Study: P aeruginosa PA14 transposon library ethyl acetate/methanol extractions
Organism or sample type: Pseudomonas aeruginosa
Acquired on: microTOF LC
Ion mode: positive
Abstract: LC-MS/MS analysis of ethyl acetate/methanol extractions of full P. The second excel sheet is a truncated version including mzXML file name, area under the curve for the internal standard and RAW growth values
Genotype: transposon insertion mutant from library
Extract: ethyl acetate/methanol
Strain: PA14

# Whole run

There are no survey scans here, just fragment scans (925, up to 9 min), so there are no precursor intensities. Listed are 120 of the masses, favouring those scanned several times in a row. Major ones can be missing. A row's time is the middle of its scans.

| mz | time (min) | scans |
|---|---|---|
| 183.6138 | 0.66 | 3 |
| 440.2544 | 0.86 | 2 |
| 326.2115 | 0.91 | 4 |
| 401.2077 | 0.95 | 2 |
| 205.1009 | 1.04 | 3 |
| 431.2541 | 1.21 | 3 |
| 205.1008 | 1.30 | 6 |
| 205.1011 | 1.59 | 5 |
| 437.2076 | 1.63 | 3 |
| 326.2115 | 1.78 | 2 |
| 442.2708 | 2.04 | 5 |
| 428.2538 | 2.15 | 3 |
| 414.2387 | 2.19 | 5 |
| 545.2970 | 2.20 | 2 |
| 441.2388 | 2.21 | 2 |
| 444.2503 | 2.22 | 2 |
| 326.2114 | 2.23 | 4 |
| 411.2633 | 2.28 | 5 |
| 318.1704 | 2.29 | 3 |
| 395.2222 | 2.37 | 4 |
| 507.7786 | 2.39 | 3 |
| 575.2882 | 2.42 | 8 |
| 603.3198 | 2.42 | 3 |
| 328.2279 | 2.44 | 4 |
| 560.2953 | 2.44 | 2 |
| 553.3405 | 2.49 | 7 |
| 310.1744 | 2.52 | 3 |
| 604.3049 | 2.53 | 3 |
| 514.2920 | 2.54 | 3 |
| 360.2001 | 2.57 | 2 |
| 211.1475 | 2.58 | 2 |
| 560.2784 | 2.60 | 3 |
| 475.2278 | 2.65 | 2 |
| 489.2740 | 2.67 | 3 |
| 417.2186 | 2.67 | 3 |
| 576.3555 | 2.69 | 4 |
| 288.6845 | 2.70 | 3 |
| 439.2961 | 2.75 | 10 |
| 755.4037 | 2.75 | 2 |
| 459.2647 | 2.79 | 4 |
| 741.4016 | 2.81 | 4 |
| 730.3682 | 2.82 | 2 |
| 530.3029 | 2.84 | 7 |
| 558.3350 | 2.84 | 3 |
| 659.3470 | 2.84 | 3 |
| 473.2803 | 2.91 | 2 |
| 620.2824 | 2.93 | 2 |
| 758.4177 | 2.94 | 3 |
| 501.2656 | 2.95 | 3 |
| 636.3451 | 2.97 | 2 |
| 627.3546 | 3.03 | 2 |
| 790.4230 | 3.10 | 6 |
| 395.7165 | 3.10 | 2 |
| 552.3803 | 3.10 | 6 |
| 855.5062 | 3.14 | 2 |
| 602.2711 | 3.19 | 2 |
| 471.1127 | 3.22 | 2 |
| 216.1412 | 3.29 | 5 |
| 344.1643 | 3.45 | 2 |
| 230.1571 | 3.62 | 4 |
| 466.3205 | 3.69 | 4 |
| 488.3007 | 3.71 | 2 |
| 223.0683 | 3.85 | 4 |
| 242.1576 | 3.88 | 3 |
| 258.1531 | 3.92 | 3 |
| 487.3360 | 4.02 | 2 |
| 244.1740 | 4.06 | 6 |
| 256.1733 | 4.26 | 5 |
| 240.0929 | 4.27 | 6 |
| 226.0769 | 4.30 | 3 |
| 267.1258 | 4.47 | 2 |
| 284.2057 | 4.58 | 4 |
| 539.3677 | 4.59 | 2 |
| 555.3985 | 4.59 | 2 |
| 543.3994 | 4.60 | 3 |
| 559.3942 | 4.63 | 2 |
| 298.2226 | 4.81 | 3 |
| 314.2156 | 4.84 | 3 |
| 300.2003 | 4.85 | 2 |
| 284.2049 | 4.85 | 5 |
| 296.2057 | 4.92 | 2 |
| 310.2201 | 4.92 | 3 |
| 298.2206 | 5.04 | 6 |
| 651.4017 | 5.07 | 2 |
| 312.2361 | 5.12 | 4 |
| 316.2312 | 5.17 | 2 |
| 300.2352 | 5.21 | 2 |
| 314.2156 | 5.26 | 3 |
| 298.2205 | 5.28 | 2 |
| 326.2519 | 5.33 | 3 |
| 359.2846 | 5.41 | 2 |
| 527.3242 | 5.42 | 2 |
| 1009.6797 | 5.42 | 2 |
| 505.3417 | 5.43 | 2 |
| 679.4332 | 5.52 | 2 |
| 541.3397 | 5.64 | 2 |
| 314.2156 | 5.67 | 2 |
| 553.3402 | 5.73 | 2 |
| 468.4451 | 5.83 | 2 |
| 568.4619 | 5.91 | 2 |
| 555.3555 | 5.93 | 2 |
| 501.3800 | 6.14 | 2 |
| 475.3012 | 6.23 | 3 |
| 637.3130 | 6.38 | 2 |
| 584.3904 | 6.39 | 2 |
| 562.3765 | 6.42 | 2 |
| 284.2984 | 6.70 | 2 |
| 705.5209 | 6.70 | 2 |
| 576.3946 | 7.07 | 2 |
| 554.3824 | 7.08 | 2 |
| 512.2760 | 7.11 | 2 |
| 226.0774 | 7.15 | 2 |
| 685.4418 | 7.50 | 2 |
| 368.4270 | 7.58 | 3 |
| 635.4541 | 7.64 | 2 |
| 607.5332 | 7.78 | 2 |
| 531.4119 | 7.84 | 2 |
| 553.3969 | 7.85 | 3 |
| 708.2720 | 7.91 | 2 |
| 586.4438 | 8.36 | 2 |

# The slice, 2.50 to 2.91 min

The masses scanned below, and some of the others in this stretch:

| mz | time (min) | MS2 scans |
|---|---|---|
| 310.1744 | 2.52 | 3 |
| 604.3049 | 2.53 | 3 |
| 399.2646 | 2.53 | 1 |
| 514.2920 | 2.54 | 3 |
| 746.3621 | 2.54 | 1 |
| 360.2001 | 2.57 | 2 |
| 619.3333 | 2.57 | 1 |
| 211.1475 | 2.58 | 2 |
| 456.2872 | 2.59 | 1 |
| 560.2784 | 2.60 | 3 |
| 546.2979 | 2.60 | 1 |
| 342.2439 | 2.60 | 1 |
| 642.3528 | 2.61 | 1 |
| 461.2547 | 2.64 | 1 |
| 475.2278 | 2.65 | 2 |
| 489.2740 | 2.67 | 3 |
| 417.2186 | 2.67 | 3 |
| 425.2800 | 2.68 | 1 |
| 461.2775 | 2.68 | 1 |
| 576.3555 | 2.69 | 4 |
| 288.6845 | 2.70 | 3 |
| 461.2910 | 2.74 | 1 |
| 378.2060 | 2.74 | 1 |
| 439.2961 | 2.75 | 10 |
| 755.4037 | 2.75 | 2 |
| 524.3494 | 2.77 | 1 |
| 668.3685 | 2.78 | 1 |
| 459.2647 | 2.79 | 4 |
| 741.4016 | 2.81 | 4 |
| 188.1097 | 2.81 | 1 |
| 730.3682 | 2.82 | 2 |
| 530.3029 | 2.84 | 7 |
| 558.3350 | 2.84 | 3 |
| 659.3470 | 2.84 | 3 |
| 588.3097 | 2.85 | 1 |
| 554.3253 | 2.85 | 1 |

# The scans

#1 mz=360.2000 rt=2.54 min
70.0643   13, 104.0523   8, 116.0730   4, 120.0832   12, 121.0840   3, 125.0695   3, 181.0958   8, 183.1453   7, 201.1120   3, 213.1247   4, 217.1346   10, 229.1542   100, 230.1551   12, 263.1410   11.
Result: Likely formula C16H29N3O4S ([M+H]+, ion C16H30N3O4S+).
Structure candidates for C16H29N3O4S [M+H]+, most likely first:
  Met-Pro-Ile, CCC(C)C(NC(=O)C1CCCN1C(=O)C(N)CCSC)C(=O)O (0.26)
  Met-Pro-Leu, CSCCC(N)C(=O)N1CCCC1C(=O)NC(CC(C)C)C(=O)O (0.21)
  other (0.53)
Peak assignments:
  70.0643 C4H8N+
  104.0523 C4H10NS+
  120.0832 C5H14NS+
  181.0958 C9H13N2O2+ loss of C7H17NO2S
  213.1247 C10H17N2O3+ loss of C6H13NOS
  229.1542 C11H21N2O3+ loss of C5H9NOS

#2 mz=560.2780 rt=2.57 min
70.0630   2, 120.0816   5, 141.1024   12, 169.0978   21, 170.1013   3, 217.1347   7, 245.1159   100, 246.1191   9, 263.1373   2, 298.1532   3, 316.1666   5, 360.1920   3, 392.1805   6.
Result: [M+H]+ of C27H37N5O8; probably CC(N)C(=O)N1CCCC1C(=O)NC(Cc1ccccc1)C(=O)N1CCCC1C(=O)NC(CCC(=O)O)C(=O)O or a near isomer.
Peak assignments:
  120.0816 C8H10N+
  141.1024 C7H13N2O+
  169.0978 C8H13N2O2+
  217.1347 C13H17N2O+

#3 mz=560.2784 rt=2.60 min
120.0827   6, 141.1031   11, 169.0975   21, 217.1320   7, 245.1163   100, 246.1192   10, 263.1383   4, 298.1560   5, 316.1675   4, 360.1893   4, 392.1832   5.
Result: [M+H]+ of C27H37N5O8; probably CC(N)C(=O)N1CCCC1C(=O)NC(Cc1ccccc1)C(=O)N1CCCC1C(=O)NC(CCC(=O)O)C(=O)O or a near isomer.
Peak assignments:
  141.1031 C7H13N2O+
  169.0975 C8H13N2O2+
  245.1163 C15H17O3+

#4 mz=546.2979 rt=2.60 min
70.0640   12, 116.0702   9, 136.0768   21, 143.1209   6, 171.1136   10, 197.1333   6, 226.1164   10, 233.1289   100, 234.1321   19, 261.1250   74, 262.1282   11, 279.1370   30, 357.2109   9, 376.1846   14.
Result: Tentatively CC(N)C(=O)NC(C(=O)N1CCCC1C(=O)NC(Cc1ccc(O)cc1)C(=O)N1CCCC1C(=O)O)C(C)C or a related isomer (C27H39N5O7, [M+H]+).
Peak assignments:
  70.0640 C4H8N+
  116.0702 C5H10NO2+
  136.0768 C8H10NO+
  171.1136 C8H15N2O2+
  197.1333 C15H17+
  233.1289 C13H17N2O2+
  357.2109 C16H29N4O5+ loss of C11H11NO2

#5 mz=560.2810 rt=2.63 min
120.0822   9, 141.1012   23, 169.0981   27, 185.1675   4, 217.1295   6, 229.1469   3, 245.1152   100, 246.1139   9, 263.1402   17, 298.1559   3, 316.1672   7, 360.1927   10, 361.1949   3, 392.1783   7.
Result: [M+H]+ of C27H37N5O8; probably CC(N)C(=O)N1CCCC1C(=O)NC(Cc1ccccc1)C(=O)N1CCCC1C(=O)NC(CCC(=O)O)C(=O)O or a near isomer.
Peak assignments:
  120.0822 C8H10N+
  141.1012 C7H13N2O+
  169.0981 C8H13N2O2+
  217.1295 C8H17N4O3+
  246.1139 C14H16NO3+

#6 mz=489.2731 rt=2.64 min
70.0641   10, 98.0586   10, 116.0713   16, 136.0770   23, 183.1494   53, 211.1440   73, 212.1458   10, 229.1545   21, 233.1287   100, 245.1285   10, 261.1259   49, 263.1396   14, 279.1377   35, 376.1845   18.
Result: Tentatively CC(C)CC(N)C(=O)N1CCCC1C(=O)NC(Cc1ccc(O)cc1)C(=O)N1CCCC1C(=O)O or a related isomer (C25H36N4O6, [M+H]+). Class: Polypeptides.
Structure candidates for C25H36N4O6 [M+H]+, most likely first:
  CC(C)CC(N)C(=O)N1CCCC1C(=O)NC(Cc1ccc(O)cc1)C(=O)N1CCCC1C(=O)O (0.34)
  CCC(C)C(N)C(=O)N1CCCC1C(=O)NC(Cc1ccc(O)cc1)C(=O)N1CCCC1C(=O)O (in silico) (0.06)
  other (0.60)
Peak assignments:
  70.0641 C4H8N+
  116.0713 C5H10NO2+
  136.0770 C8H10NO+
  183.1494 C10H19N2O+
  211.1440 C11H19N2O2+
  229.1545 C11H21N2O3+
  233.1287 C13H17N2O2+
  245.1285 C14H17N2O2+
  263.1396 C14H19N2O3+
  279.1377 C19H19O2+
  376.1845 C19H26N3O5+ loss of C6H11NO

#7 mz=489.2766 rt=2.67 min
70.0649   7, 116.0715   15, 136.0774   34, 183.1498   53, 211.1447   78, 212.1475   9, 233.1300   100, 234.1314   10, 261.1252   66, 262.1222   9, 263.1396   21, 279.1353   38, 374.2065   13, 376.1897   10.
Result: Tentatively CC(C)CC(N)C(=O)N1CCCC1C(=O)NC(Cc1ccc(O)cc1)C(=O)N1CCCC1C(=O)O or a related isomer (C25H36N4O6, [M+H]+). This scan alone may not settle the call.
Structure candidates for C25H36N4O6 [M+H]+, most likely first:
  CC(C)CC(N)C(=O)N1CCCC1C(=O)NC(Cc1ccc(O)cc1)C(=O)N1CCCC1C(=O)O (0.30)
  CCC(C)C(N)C(=O)N1CCCC1C(=O)NC(Cc1ccc(O)cc1)C(=O)N1CCCC1C(=O)O (in silico) (0.05)
  other (0.65)
Peak assignments:
  70.0649 C4H8N+
  116.0715 C5H10NO2+
  136.0774 C8H10NO+
  183.1498 C10H19N2O+
  211.1447 C11H19N2O2+
  262.1222 C18H16NO+
  263.1396 C14H19N2O3+
  374.2065 C20H28N3O4+ loss of C5H9NO2

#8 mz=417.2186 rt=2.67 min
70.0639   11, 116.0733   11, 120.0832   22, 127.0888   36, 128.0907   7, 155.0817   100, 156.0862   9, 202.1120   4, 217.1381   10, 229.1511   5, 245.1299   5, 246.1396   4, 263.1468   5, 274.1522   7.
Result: Ion formula probably C21H29N4O5+. This scan alone may not settle the call.
Peak assignments:
  70.0639 C4H8N+
  155.0817 C7H11N2O2+

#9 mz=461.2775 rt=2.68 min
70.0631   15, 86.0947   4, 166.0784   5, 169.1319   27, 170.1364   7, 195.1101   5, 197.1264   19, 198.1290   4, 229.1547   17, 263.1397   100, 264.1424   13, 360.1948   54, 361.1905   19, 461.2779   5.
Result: Ion formula probably C22H38N4NaO5+. This ion alone may not settle the call.
Peak assignments:
  360.1948 C19H26N3O4+
  461.2779 C22H38N4NaO5+ precursor

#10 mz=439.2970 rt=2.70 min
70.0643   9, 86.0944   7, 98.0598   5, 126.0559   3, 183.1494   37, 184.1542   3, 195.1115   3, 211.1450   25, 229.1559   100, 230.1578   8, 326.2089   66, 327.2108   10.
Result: Ion formula probably C22H39N4O5+. This scan alone may not settle the call.
Peak assignments:
  70.0643 C4H8N+
  98.0598 C5H8NO+
  183.1494 C10H19N2O+
  211.1450 C11H19N2O2+

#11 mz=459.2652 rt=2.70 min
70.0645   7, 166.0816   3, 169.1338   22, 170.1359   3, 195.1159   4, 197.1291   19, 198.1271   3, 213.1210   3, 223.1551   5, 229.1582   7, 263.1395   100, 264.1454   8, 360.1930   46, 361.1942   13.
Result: Ion formula probably C24H35N4O5+. This scan alone may not settle the call.
Peak assignments:
  70.0645 C4H8N+
  169.1338 C9H17N2O+
  195.1159 C15H15+
  197.1291 C10H17N2O2+
  229.1582 C16H21O+
  263.1395 C14H19N2O3+ loss of C10H16N2O2
  360.1930 C19H26N3O4+ loss of C5H9NO

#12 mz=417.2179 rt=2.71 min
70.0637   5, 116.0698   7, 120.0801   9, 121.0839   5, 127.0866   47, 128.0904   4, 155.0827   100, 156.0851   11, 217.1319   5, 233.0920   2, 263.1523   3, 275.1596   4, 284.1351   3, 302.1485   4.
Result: Ion formula probably C21H29N4O5+. This scan alone may not settle the call.
Peak assignments:
  70.0637 C4H8N+
  116.0698 C5H10NO2+
  120.0801 C8H10N+
  127.0866 C6H11N2O+
  155.0827 C7H11N2O2+

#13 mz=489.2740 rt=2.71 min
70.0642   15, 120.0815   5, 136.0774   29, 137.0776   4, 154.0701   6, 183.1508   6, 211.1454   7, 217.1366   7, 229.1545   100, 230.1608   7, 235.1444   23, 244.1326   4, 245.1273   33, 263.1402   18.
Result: Tentatively CC(C)CC(N)C(=O)N1CCCC1C(=O)NC(Cc1ccc(O)cc1)C(=O)N1CCCC1C(=O)O or a related isomer (C25H36N4O6, [M+H]+). This scan alone may not settle the call.
Structure candidates for C25H36N4O6 [M+H]+, most likely first:
  CC(C)CC(N)C(=O)N1CCCC1C(=O)NC(Cc1ccc(O)cc1)C(=O)N1CCCC1C(=O)O (0.30)
  CCC(C)C(N)C(=O)N1CCCC1C(=O)NC(Cc1ccc(O)cc1)C(=O)N1CCCC1C(=O)O (in silico) (0.05)
  other (0.65)
Peak assignments:
  70.0642 C4H8N+
  120.0815 C8H10N+
  136.0774 C8H10NO+
  154.0701 C4H12NO5+
  183.1508 C10H19N2O+
  211.1454 C11H19N2O2+
  229.1545 C11H21N2O3+
  235.1444 C13H19N2O2+
  244.1326 C15H18NO2+

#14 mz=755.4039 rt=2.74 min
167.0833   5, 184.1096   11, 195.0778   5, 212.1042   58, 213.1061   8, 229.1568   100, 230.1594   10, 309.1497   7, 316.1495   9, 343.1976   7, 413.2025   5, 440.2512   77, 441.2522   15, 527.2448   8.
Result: Likely formula C33H54N8O12 ([M+H]+, ion C33H55N8O12+).
Peak assignments:
  167.0833 C8H11N2O2+
  195.0778 C9H11N2O3+
  212.1042 C9H14N3O3+

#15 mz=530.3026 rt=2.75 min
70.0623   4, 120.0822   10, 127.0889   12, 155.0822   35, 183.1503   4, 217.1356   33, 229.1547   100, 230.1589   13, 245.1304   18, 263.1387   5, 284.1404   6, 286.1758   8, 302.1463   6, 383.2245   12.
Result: Tentatively CCC(C)C(NC(=O)C1CCCN1C(=O)CNC(=O)C1CCCN1C(=O)C(N)Cc1ccccc1)C(=O)O or a related isomer (C27H39N5O6, [M+H]+).
Structure candidates for C27H39N5O6 [M+H]+, most likely first:
  CCC(C)C(NC(=O)C1CCCN1C(=O)CNC(=O)C1CCCN1C(=O)C(N)Cc1ccccc1)C(=O)O (0.36)
  CC(C)CC(NC(=O)C1CCCN1C(=O)CNC(=O)C1CCCN1C(=O)C(N)Cc1ccccc1)C(=O)O (in silico) (0.08)
  CCC(C)C(NC(=O)C1CCCN1C(=O)C(Cc1ccccc1)NC(=O)C1CCCN1C(=O)CN)C(=O)O (0.04)
  other (0.52)
Peak assignments:
  120.0822 C8H10N+
  155.0822 C7H11N2O2+
  183.1503 C10H19N2O+
  217.1356 C13H17N2O+
  229.1547 C11H21N2O3+
  263.1387 C14H19N2O3+
  286.1758 C13H24N3O4+

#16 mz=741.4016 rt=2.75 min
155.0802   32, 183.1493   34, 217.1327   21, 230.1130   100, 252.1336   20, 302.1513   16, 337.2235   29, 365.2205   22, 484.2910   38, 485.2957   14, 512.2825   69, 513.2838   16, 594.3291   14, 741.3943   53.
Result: Tentatively CCC(C)C(NC(=O)C1CCCN1C(=O)CNC(=O)C1CCCN1C(=O)C(N)Cc1ccccc1)C(=O)N1CCCC1C(=O)NC(CC(N)=O)C(=O)O or a related isomer (C36H52N8O9, [M+H]+).
Peak assignments:
  183.1493 C10H19N2O+
  217.1327 C13H17N2O+
  252.1336 C12H18N3O3+
  741.3943 C36H53N8O9+ precursor

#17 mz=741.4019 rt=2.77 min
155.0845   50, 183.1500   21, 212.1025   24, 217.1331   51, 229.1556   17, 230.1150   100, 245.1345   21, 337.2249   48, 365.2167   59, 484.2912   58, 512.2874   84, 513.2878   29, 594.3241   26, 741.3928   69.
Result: Tentatively CCC(C)C(NC(=O)C1CCCN1C(=O)CNC(=O)C1CCCN1C(=O)C(N)Cc1ccccc1)C(=O)N1CCCC1C(=O)NC(CC(N)=O)C(=O)O or a related isomer (C36H52N8O9, [M+H]+). This scan alone may not settle the call.
Peak assignments:
  155.0845 C12H11+
  183.1500 C10H19N2O+
  212.1025 C9H14N3O3+
  217.1331 C13H17N2O+
  229.1556 C11H21N2O3+
  741.3928 C36H53N8O9+ precursor

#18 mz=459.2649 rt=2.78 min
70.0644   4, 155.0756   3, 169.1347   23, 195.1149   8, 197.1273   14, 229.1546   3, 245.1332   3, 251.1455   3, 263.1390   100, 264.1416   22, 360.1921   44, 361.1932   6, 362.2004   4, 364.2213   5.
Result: Ion formula probably C24H35N4O5+. This scan alone may not settle the call.
Structure candidates for C24H34N4O5 [M+H]+, most likely first:
  CC(C)C(N)C(=O)N1CCCC1C(=O)N1CCCC1C(=O)NC(Cc1ccccc1)C(=O)O (in silico) (0.07)
  CC(C)C(N)C(=O)N1CCCC1C(=O)NC(Cc1ccccc1)C(=O)N1CCCC1C(=O)O (in silico) (0.03)
  other (0.90)
Peak assignments:
  70.0644 C4H8N+
  169.1347 C9H17N2O+
  197.1273 C10H17N2O2+
  263.1390 C14H19N2O3+ loss of C10H16N2O2
  360.1921 C19H26N3O4+ loss of C5H9NO
  364.2213 C19H30N3O4+ loss of C5H5NO

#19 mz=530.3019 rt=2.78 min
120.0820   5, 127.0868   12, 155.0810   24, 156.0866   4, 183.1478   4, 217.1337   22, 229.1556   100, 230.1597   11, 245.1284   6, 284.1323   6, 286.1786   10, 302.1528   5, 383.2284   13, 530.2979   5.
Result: Tentatively CCC(C)C(NC(=O)C1CCCN1C(=O)CNC(=O)C1CCCN1C(=O)C(N)Cc1ccccc1)C(=O)O or a related isomer (C27H39N5O6, [M+H]+).
Structure candidates for C27H39N5O6 [M+H]+, most likely first:
  CCC(C)C(NC(=O)C1CCCN1C(=O)CNC(=O)C1CCCN1C(=O)C(N)Cc1ccccc1)C(=O)O (0.36)
  CC(C)CC(NC(=O)C1CCCN1C(=O)CNC(=O)C1CCCN1C(=O)C(N)Cc1ccccc1)C(=O)O (in silico) (0.08)
  CCC(C)C(NC(=O)C1CCCN1C(=O)C(Cc1ccccc1)NC(=O)C1CCCN1C(=O)CN)C(=O)O (0.04)
  other (0.52)
Peak assignments:
  120.0820 C8H10N+
  127.0868 C6H11N2O+
  155.0810 C7H11N2O2+
  217.1337 C13H17N2O+
  229.1556 C11H21N2O3+
  245.1284 C14H17N2O2+
  284.1323 C11H18N5O4+
  302.1528 C16H20N3O3+
  530.2979 C27H40N5O6+ precursor

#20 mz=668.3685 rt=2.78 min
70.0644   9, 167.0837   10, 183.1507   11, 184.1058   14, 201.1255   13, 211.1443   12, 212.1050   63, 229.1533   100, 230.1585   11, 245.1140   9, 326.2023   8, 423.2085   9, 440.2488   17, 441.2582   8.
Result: Ion formula probably C30H50N7O10+. This scan alone may not settle the call.
Peak assignments:
  70.0644 C4H8N+
  167.0837 C13H11+
  183.1507 C10H19N2O+
  211.1443 C11H19N2O2+
  229.1533 C11H21N2O3+
  326.2023 C11H28N5O6+

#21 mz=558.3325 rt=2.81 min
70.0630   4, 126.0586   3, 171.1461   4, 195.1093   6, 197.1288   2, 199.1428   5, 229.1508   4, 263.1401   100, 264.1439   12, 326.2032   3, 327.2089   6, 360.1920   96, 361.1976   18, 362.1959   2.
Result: [M+H]+ of C29H43N5O6; probably CC(C)C(N)C(=O)NC(C(=O)N1CCCC1C(=O)N1CCCC1C(=O)NC(Cc1ccccc1)C(=O)O)C(C)C or a near isomer.
Peak assignments:
  195.1093 C5H15N4O4+
  199.1428 C10H19N2O2+
  327.2089 C20H27N2O2+

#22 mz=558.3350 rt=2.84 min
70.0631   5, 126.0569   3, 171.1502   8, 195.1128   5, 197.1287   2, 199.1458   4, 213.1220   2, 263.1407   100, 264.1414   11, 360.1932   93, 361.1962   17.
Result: [M+H]+ of C29H43N5O6; probably CC(C)C(N)C(=O)NC(C(=O)N1CCCC1C(=O)N1CCCC1C(=O)NC(Cc1ccccc1)C(=O)O)C(C)C or a near isomer.
Peak assignments:
  171.1502 C9H19N2O+
  195.1128 C10H15N2O2+
  360.1932 C19H26N3O4+ loss of C10H18N2O2

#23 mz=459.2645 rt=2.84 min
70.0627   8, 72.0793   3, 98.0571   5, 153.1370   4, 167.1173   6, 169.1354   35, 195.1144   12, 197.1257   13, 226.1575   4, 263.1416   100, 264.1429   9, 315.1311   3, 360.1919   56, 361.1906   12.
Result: Ion formula probably C24H35N4O5+. This scan alone may not settle the call.
Peak assignments:
  167.1173 C9H15N2O+
  169.1354 C9H17N2O+
  195.1144 C10H15N2O2+
  197.1257 C5H17N4O4+
  360.1919 C19H26N3O4+ loss of C5H9NO

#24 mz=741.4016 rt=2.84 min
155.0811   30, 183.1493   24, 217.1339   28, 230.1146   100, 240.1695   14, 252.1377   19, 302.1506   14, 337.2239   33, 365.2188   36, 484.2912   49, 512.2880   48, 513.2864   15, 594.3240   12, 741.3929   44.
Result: Tentatively CCC(C)C(NC(=O)C1CCCN1C(=O)CNC(=O)C1CCCN1C(=O)C(N)Cc1ccccc1)C(=O)N1CCCC1C(=O)NC(CC(N)=O)C(=O)O or a related isomer (C36H52N8O9, [M+H]+). This scan alone may not settle the call.
Peak assignments:
  155.0811 C7H11N2O2+
  183.1493 C10H19N2O+
  217.1339 C13H17N2O+
  240.1695 C12H22N3O2+
  252.1377 C17H18NO+
  741.3929 C36H53N8O9+ precursor

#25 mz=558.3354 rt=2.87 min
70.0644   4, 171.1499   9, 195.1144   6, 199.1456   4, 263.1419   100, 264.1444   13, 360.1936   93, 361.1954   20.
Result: [M+H]+ of C29H43N5O6; probably CC(C)C(N)C(=O)NC(C(=O)N1CCCC1C(=O)N1CCCC1C(=O)NC(Cc1ccccc1)C(=O)O)C(C)C or a near isomer.
Peak assignments:
  171.1499 C9H19N2O+
  195.1144 C10H15N2O2+
  199.1456 C10H19N2O2+
  360.1936 C19H26N3O4+ loss of C10H18N2O2

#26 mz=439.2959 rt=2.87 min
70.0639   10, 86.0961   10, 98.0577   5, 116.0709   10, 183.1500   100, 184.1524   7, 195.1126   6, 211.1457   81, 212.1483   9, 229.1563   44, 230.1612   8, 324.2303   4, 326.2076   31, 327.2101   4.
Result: Likely formula C22H38N4O5 ([M+H]+, ion C22H39N4O5+). This scan alone may not settle the call.
Peak assignments:
  70.0639 C4H8N+
  86.0961 C5H12N+
  116.0709 C5H10NO2+
  183.1500 C10H19N2O+
  195.1126 C10H15N2O2+

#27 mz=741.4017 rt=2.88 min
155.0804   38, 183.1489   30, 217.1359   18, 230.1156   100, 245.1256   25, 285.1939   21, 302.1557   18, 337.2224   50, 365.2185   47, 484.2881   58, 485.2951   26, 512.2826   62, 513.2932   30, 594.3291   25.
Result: Tentatively CCC(C)C(NC(=O)C1CCCN1C(=O)CNC(=O)C1CCCN1C(=O)C(N)Cc1ccccc1)C(=O)N1CCCC1C(=O)NC(CC(N)=O)C(=O)O or a related isomer (C36H52N8O9, [M+H]+).
Peak assignments:
  183.1489 C10H19N2O+
  217.1359 C13H17N2O+

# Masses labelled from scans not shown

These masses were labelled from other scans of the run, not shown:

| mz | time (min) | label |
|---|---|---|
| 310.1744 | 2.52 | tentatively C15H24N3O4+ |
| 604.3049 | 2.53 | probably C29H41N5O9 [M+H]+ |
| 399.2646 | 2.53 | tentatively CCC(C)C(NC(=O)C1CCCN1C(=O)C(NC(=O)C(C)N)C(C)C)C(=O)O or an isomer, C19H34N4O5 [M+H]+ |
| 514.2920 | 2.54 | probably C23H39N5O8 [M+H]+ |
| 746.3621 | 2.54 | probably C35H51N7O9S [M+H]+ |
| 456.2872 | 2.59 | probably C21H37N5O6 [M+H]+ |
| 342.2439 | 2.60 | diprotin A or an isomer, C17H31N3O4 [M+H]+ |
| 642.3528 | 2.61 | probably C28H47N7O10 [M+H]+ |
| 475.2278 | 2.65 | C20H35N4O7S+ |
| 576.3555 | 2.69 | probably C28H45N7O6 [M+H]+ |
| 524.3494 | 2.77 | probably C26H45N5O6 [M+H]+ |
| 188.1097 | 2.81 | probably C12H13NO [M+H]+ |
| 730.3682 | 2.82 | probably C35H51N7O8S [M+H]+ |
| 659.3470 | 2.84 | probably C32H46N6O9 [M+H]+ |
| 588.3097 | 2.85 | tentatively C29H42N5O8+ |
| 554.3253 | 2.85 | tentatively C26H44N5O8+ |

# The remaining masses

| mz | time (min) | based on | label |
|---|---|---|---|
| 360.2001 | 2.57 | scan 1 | probably C16H29N3O4S [M+H]+ |
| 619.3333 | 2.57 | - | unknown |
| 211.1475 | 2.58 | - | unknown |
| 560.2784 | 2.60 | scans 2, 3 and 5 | likely CC(N)C(=O)N1CCCC1C(=O)NC(Cc1ccccc1)C(=O)N1CCCC1C(=O)NC(CCC(=O)O)C(=O)O or an isomer, C27H37N5O8 [M+H]+ |
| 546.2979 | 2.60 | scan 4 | tentatively CC(N)C(=O)NC(C(=O)N1CCCC1C(=O)NC(Cc1ccc(O)cc1)C(=O)N1CCCC1C(=O)O)C(C)C or an isomer, C27H39N5O7 [M+H]+ |
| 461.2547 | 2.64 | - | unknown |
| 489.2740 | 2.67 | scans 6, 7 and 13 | tentatively CC(C)CC(N)C(=O)N1CCCC1C(=O)NC(Cc1ccc(O)cc1)C(=O)N1CCCC1C(=O)O or an isomer, C25H36N4O6 [M+H]+ |
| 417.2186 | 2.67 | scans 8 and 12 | tentatively C21H29N4O5+ |
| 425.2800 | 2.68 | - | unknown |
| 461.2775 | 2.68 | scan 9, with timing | probably [M+Na]+ of the molecule that gives 439.2961 (C22H38N4O5) |
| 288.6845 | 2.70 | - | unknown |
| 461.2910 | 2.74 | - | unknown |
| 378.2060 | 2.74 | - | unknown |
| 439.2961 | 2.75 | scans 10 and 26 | probably C22H38N4O5 [M+H]+ |
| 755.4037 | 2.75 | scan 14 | probably C33H54N8O12 [M+H]+ |
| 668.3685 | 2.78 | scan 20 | tentatively C30H50N7O10+ |
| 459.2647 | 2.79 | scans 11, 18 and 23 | tentatively C24H35N4O5+ |
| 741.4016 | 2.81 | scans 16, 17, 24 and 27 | tentatively CCC(C)C(NC(=O)C1CCCN1C(=O)CNC(=O)C1CCCN1C(=O)C(N)Cc1ccccc1)C(=O)N1CCCC1C(=O)NC(CC(N)=O)C(=O)O or an isomer, C36H52N8O9 [M+H]+ |
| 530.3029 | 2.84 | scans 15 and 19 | tentatively CCC(C)C(NC(=O)C1CCCN1C(=O)CNC(=O)C1CCCN1C(=O)C(N)Cc1ccccc1)C(=O)O or an isomer, C27H39N5O6 [M+H]+ |
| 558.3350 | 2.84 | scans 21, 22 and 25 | likely CC(C)C(N)C(=O)NC(C(=O)N1CCCC1C(=O)N1CCCC1C(=O)NC(Cc1ccccc1)C(=O)O)C(C)C or an isomer, C29H43N5O6 [M+H]+ |

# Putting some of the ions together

- At 2.75 min, 2 masses probably come from one molecule, C22H38N4O5: 439.2961 [M+H]+ and 461.2775 [M+Na]+.